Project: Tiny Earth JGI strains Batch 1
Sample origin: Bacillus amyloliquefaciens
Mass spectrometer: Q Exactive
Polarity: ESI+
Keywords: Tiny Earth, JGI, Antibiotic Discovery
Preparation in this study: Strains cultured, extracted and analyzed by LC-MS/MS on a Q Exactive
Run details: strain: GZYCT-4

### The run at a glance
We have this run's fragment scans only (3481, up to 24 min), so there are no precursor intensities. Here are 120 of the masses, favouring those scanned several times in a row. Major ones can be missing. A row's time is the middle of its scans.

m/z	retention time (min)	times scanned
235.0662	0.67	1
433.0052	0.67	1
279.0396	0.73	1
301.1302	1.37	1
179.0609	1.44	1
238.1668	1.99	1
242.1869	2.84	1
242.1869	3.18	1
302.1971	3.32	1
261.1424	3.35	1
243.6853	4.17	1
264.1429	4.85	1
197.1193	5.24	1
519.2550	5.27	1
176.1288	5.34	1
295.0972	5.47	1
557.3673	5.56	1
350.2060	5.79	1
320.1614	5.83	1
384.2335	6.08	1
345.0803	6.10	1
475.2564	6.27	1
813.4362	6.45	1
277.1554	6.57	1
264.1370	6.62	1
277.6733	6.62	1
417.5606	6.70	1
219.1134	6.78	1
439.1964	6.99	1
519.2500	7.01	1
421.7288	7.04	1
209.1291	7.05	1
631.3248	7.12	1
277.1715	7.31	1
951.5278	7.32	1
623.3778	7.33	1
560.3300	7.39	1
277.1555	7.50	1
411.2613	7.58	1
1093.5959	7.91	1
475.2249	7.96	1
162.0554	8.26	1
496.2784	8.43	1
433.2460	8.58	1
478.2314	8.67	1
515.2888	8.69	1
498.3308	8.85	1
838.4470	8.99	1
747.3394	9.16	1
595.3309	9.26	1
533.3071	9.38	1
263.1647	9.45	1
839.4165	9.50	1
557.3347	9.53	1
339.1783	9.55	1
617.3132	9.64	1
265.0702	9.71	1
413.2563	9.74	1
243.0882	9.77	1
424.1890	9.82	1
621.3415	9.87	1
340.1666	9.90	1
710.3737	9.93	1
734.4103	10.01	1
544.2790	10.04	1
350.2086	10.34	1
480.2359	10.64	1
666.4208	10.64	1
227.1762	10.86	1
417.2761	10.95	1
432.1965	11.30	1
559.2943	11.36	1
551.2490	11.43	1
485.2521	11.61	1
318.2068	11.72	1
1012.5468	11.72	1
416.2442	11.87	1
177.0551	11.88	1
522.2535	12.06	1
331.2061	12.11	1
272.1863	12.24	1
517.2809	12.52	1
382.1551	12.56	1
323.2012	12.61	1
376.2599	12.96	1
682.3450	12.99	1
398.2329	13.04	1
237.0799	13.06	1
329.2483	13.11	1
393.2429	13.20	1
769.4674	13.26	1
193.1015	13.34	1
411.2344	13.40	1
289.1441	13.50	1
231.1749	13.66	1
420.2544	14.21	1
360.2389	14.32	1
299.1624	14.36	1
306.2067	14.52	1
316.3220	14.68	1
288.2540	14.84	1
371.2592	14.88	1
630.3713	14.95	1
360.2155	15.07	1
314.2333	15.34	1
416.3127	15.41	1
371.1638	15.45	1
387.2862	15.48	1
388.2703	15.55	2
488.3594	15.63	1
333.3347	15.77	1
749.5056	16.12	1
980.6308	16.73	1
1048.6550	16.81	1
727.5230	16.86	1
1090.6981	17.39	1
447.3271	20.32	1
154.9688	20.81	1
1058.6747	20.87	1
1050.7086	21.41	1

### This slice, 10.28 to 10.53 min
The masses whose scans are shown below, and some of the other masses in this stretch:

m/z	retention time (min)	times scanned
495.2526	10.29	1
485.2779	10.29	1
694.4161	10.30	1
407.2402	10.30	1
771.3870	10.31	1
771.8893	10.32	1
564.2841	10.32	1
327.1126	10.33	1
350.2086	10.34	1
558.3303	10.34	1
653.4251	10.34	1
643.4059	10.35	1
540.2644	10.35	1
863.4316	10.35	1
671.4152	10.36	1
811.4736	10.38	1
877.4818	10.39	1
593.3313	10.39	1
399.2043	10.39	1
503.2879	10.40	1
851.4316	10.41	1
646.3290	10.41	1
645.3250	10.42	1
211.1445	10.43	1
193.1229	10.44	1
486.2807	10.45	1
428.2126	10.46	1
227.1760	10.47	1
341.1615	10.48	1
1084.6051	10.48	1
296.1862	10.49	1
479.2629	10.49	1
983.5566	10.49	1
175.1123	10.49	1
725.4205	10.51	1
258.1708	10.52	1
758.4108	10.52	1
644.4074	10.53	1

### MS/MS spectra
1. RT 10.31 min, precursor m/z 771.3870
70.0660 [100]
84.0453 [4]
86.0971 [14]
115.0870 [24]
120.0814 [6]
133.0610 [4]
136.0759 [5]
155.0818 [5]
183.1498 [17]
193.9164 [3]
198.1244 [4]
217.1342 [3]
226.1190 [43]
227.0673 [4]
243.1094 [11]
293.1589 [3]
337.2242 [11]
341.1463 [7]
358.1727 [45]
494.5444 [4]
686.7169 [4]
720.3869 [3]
Low-mass fragments fit 136.0759 C8H10NO+, 120.0814 C8H10N+, 115.0870 C5H11N2O+, 86.0971 C5H12N+. Formula: undetermined. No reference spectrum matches.

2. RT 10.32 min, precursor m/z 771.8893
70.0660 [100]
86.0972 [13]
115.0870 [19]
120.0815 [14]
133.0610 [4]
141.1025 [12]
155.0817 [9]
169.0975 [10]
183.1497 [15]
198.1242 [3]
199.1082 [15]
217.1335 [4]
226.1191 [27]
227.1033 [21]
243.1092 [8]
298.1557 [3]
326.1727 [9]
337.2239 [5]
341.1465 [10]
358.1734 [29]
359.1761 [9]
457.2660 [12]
Low-mass fragments fit 169.0975 C8H13N2O2+, 155.0817 C7H11N2O2+, 141.1025 C7H13N2O+, 120.0815 C8H10N+, 115.0870 C5H11N2O+, 86.0972 C5H12N+. Formula: undetermined. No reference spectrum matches.

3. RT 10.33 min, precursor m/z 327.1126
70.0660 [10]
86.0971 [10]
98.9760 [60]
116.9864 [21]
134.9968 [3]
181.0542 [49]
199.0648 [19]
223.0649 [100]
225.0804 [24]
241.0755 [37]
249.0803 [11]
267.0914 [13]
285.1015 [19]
Precursor loses C2H2O to 285.1015, C2H4O2 to 267.0914, C6H10O4 to 181.0542. Low-mass fragments fit 86.0971 C5H12N+. Formula: undetermined. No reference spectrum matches.

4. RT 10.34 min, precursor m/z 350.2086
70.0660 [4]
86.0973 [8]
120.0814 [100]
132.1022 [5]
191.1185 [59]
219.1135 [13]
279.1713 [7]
Ion C18H28N3O4+, likely [M+H]+ of C18H27N3O4; structure open. (p = 0.98).
Candidates for C18H27N3O4 [M+H]+, with the chance of each:
- 0.16 Ala-Phe-Leu, CC(C)CC(NC(=O)C(Cc1ccccc1)NC(=O)C(C)N)C(=O)O
- 0.12 Ala-Phe-Ile, CCC(C)C(NC(=O)C(Cc1ccccc1)NC(=O)C(C)N)C(=O)O
- 0.72 something else
Annotated peaks:
- 279.1713 C15H23N2O3+
- 219.1135 C12H15N2O2+
- 191.1185 C11H15N2O+
- 132.1022 C6H14NO2+
- 120.0814 C8H10N+
- 86.0973 C5H12N+

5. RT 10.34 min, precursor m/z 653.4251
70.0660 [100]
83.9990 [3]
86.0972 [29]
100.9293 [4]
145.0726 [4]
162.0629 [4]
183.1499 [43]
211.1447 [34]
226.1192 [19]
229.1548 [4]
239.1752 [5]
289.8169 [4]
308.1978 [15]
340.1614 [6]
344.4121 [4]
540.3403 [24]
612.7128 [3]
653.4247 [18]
Ion C32H57N6O8+, likely [M+H]+ of C32H56N6O8; structure open. (p = 0.71).
Annotated peaks:
- 653.4247 precursor
- 540.3403 C26H46N5O7+
- 308.1978 C16H26N3O3+
- 229.1548 C11H21N2O3+
- 226.1192 C10H16N3O3+
- 211.1447 C11H19N2O2+
- 183.1499 C10H19N2O+
- 145.0726 C4H9N4O2+
- 86.0972 C5H12N+
- 70.0660 C4H8N+

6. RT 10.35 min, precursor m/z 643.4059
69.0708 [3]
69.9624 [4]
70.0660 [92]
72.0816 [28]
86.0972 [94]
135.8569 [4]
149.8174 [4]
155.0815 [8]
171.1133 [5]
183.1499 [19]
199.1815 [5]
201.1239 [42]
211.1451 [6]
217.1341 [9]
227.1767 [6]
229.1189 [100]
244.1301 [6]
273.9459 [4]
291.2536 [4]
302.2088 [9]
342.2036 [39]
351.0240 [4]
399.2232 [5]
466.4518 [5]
Ion C30H55N6O9+, likely [M+H]+ of C30H54N6O9; structure open. A better scan would help confirm this. (p = 0.77).
Annotated peaks:
- 342.2036 C16H28N3O5+
- 302.2088 C14H28N3O4+
- 244.1301 C10H18N3O4+
- 229.1189 C10H17N2O4+
- 227.1767 C12H23N2O2+
- 217.1341 C13H17N2O+
- 211.1451 C11H19N2O2+
- 201.1239 C9H17N2O3+
- 199.1815 C11H23N2O+
- 183.1499 C10H19N2O+
- 171.1133 C8H15N2O2+
- 155.0815 C7H11N2O2+
- 86.0972 C5H12N+
- 72.0816 C4H10N+
- 70.0660 C4H8N+

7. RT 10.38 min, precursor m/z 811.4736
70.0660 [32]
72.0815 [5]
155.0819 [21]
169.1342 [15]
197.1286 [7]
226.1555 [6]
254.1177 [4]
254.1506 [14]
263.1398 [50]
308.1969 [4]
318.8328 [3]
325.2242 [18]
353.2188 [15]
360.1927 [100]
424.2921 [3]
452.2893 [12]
Ion formula probably C41H63N8O9+. (p = 0.76).
Annotated peaks:
- 452.2893 C22H38N5O5+
- 360.1927 C19H26N3O4+
- 263.1398 C14H19N2O3+
- 254.1506 C12H20N3O3+
- 226.1555 C11H20N3O2+
- 197.1286 C10H17N2O2+
- 169.1342 C9H17N2O+
- 155.0819 C7H11N2O2+
- 72.0815 C4H10N+
- 70.0660 C4H8N+

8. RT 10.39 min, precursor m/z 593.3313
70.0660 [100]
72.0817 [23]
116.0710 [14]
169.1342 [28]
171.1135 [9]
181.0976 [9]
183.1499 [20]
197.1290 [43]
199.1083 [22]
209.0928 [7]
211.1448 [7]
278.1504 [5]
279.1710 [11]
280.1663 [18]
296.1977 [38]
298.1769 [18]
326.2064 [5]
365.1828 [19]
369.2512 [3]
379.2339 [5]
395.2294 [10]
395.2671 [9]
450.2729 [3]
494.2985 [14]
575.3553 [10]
Ion C28H45N6O8+, likely [M+H]+ of C28H44N6O8; structure open. (p = 0.89). Likely class: Polypeptides. A better scan would help confirm this.
Annotated peaks:
- 494.2985 C24H40N5O6+
- 395.2671 C20H35N4O4+
- 395.2294 C19H31N4O5+
- 379.2339 C18H35O8+
- 365.1828 C17H25N4O5+
- 298.1769 C14H24N3O4+
- 296.1977 C15H26N3O3+
- 280.1663 C14H22N3O3+
- 279.1710 C15H23N2O3+
- 278.1504 C14H20N3O3+
- 211.1448 C11H19N2O2+
- 209.0928 C10H13N2O3+
- 199.1083 C9H15N2O3+
- 197.1290 C10H17N2O2+
- 183.1499 C10H19N2O+
- 181.0976 C9H13N2O2+
- 171.1135 C8H15N2O2+
- 169.1342 C9H17N2O+
- 116.0710 C5H10NO2+
- 72.0817 C4H10N+
- 70.0660 C4H8N+

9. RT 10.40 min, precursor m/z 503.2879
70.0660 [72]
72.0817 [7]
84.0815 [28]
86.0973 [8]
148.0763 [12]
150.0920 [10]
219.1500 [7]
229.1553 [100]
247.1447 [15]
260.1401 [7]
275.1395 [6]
Ion formula probably C26H39N4O6+. (p = 0.82).
Annotated peaks:
- 275.1395 C15H19N2O3+
- 260.1401 C14H18N3O2+
- 247.1447 C14H19N2O2+
- 229.1553 C11H21N2O3+
- 219.1500 C13H19N2O+
- 150.0920 C9H12NO+
- 148.0763 C9H10NO+
- 86.0973 C5H12N+
- 84.0815 C5H10N+
- 72.0817 C4H10N+
- 70.0660 C4H8N+

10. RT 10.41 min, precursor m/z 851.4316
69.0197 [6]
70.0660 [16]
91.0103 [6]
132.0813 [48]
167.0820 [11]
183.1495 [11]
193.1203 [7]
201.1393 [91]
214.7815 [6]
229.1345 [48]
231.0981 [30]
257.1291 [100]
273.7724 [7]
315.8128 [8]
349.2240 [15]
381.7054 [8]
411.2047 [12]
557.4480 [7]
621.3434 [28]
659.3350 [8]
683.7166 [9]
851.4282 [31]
Low-mass fragments fit 167.0820 C8H11N2O2+, 132.0813 C9H10N+. Formula: undetermined. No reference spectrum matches.

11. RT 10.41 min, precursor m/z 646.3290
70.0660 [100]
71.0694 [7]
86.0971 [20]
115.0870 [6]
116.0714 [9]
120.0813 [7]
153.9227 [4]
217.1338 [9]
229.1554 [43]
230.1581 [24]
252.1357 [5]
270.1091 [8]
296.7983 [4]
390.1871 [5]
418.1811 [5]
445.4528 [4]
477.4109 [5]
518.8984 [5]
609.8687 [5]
Ion C31H45N6O9+, likely [M+H]+ of C31H44N6O9; structure open. The selected precursor is its M+1 isotope peak. (p = 0.87)

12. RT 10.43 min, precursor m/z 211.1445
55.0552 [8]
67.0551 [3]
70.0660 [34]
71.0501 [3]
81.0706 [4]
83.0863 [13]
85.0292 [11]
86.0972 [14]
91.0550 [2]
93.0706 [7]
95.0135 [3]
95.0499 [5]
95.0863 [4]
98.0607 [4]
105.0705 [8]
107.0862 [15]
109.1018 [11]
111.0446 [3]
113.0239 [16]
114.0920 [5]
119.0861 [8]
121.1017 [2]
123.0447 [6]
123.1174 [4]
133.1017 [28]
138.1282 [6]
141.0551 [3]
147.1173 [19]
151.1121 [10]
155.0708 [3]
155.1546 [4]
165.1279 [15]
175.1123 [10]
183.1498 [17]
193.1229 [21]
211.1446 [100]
Ion formula probably C11H19N2O2+. (p = 0.59).
Annotated peaks:
- 211.1446 precursor
- 183.1498 C10H19N2O+
- 155.1546 C9H19N2+
- 151.1121 C10H15O+
- 138.1282 C9H16N+
- 133.1017 C10H13+
- 123.1174 C9H15+
- 123.0447 C7H7O2+
- 121.1017 C9H13+
- 119.0861 C9H11+
- 114.0920 C6H12NO+
- 111.0446 C6H7O2+
- 109.1018 C8H13+
- 107.0862 C8H11+
- 105.0705 C8H9+
- 98.0607 C5H8NO+
- 95.0863 C7H11+
- 95.0499 C6H7O+
- 95.0135 C5H3O2+
- 93.0706 C7H9+
- 91.0550 C7H7+
- 86.0972 C5H12N+
- 85.0292 C4H5O2+
- 83.0863 C6H11+
- 81.0706 C6H9+
- 71.0501 C4H7O+
- 70.0660 C4H8N+
- 67.0551 C5H7+
- 55.0552 C4H7+

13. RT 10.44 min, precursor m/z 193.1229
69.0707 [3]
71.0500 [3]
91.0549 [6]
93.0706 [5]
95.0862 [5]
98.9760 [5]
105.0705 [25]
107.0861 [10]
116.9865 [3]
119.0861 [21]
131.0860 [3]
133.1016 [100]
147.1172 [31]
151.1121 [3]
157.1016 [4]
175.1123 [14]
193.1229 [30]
The ion is C12H17O2+. (p = 1.00).
Annotated peaks:
- 193.1229 precursor
- 175.1123 C12H15O+
- 157.1016 C12H13+
- 147.1172 C11H15+
- 133.1016 C10H13+
- 119.0861 C9H11+
- 107.0861 C8H11+
- 105.0705 C8H9+
- 95.0862 C7H11+
- 93.0706 C7H9+
- 91.0549 C7H7+

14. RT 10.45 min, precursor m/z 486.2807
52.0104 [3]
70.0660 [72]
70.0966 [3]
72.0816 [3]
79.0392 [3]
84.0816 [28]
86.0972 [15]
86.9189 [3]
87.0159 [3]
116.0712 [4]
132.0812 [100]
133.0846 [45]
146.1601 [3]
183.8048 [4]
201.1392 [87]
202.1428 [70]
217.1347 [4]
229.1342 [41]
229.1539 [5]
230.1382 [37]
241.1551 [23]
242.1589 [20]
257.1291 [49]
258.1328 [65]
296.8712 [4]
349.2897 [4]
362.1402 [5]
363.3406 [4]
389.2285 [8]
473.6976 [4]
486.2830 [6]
Ion formula probably C26H37N4O5+. The selected precursor is its M+1 isotope peak. (p = 0.54)

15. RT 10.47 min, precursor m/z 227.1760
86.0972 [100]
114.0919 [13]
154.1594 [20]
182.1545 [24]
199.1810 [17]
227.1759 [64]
The ion is C12H23N2O2+. (p = 1.00). Likely class: Carboxylic acids and derivatives.
Annotated peaks:
- 227.1759 precursor
- 199.1810 C11H23N2O+
- 182.1545 C11H20NO+
- 154.1594 C10H20N+
- 114.0919 C6H12NO+
- 86.0972 C5H12N+

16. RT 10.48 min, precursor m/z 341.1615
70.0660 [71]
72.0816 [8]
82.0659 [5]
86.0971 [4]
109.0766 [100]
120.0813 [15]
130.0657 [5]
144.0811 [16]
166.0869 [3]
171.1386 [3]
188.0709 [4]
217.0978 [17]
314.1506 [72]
Ion C18H21N4O3+, likely [M+H]+ of C18H20N4O3; structure open. (p = 0.95). Likely class: Carboxylic acids and derivatives.
Candidates for C18H20N4O3 [M+H]+, with the chance of each:
- 0.22 N#CCN1CCCC1C(=O)NC(Cc1c[nH]c2ccccc12)C(=O)O (in silico)
- 0.78 something else
Annotated peaks:
- 314.1506 C17H20N3O3+
- 217.0978 C12H13N2O2+
- 188.0709 C11H10NO2+
- 144.0811 C10H10N+
- 130.0657 C9H8N+
- 120.0813 C8H10N+
- 109.0766 C6H9N2+
- 82.0659 C5H8N+
- 72.0816 C4H10N+
- 70.0660 C4H8N+

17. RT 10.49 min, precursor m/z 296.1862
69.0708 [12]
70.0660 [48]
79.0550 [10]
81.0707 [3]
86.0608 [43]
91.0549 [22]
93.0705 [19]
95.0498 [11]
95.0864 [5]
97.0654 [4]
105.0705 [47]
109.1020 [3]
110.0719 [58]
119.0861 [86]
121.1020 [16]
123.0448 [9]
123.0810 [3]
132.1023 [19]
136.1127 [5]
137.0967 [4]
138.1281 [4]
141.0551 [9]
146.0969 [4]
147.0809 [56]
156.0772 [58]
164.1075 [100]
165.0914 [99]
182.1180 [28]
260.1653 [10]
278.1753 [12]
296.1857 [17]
The ion is C16H26NO4+. (p = 0.99).
Annotated peaks:
- 296.1857 precursor
- 278.1753 C16H24NO3+
- 260.1653 C16H22NO2+
- 182.1180 C10H16NO2+
- 165.0914 C10H13O2+
- 164.1075 C10H14NO+
- 147.0809 C10H11O+
- 141.0551 C7H9O3+
- 136.1127 C9H14N+
- 132.1023 C6H14NO2+
- 123.0448 C7H7O2+
- 121.1020 C9H13+
- 119.0861 C9H11+
- 105.0705 C8H9+
- 97.0654 C6H9O+
- 95.0864 C7H11+
- 95.0498 C6H7O+
- 93.0705 C7H9+
- 91.0549 C7H7+
- 86.0608 C4H8NO+
- 79.0550 C6H7+
- 70.0660 C4H8N+
- 69.0708 C5H9+

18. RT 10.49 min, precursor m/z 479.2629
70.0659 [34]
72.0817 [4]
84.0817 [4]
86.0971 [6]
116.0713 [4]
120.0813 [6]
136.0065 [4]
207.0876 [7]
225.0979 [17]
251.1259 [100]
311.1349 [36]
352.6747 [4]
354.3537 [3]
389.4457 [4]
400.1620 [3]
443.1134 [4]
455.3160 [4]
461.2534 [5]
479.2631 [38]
Low-mass fragments fit 120.0813 C8H10N+, 86.0971 C5H12N+. Formula: undetermined. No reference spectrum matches.

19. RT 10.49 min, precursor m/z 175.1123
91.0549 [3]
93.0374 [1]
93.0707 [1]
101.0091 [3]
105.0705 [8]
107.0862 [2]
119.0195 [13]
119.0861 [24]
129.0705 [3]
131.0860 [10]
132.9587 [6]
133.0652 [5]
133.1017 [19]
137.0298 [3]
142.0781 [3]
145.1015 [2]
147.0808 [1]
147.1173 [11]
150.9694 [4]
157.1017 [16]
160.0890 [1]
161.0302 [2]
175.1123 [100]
The ion is C12H15O+. (p = 0.99).
Annotated peaks:
- 175.1123 precursor
- 157.1017 C12H13+
- 147.1173 C11H15+
- 147.0808 C10H11O+
- 145.1015 C11H13+
- 142.0781 C11H10+•
- 133.1017 C10H13+
- 133.0652 C9H9O+
- 131.0860 C10H11+
- 129.0705 C10H9+
- 119.0861 C9H11+
- 107.0862 C8H11+
- 105.0705 C8H9+
- 91.0549 C7H7+

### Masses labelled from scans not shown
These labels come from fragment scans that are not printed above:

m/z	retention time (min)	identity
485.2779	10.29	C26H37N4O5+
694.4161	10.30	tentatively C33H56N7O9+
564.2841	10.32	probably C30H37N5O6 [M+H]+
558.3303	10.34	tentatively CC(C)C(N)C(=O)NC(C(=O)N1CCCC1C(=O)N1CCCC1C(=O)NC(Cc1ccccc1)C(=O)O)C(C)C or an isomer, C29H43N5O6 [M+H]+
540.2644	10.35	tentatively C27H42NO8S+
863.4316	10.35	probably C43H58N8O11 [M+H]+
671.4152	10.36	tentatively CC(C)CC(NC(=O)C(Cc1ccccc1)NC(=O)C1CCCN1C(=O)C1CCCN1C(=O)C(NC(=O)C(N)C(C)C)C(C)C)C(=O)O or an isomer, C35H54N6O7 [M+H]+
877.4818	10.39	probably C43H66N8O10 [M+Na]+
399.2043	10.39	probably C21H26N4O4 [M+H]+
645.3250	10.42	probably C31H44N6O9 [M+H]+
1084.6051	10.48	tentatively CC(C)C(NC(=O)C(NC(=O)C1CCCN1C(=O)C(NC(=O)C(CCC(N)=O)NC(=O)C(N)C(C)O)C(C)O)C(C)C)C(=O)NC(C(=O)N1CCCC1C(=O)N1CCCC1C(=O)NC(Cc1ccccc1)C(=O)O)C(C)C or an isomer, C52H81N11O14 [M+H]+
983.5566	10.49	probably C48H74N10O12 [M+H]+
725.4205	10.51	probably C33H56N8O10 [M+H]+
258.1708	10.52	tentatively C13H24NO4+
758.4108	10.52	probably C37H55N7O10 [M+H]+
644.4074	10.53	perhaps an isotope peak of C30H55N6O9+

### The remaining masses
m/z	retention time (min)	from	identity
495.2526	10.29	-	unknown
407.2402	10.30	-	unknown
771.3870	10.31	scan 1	unknown
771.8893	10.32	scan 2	unknown
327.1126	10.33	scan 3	unknown
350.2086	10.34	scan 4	probably C18H27N3O4 [M+H]+
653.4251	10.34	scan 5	probably C32H56N6O8 [M+H]+
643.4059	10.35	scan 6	probably C30H54N6O9 [M+H]+
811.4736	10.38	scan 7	tentatively C41H63N8O9+
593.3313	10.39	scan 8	probably C28H44N6O8 [M+H]+
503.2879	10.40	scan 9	tentatively C26H39N4O6+
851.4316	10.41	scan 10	unknown
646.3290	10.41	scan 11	perhaps an isotope peak of C31H45N6O9+
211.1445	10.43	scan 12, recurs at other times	tentatively C11H19N2O2+ (perhaps background, or a peak's tail)
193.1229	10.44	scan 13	C12H17O2+
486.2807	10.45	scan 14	perhaps an isotope peak of C26H37N4O5+
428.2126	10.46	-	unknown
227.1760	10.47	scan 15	C12H23N2O2+
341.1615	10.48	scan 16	probably C18H20N4O3 [M+H]+
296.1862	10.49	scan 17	C16H26NO4+
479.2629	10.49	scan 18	unknown
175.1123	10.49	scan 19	C12H15O+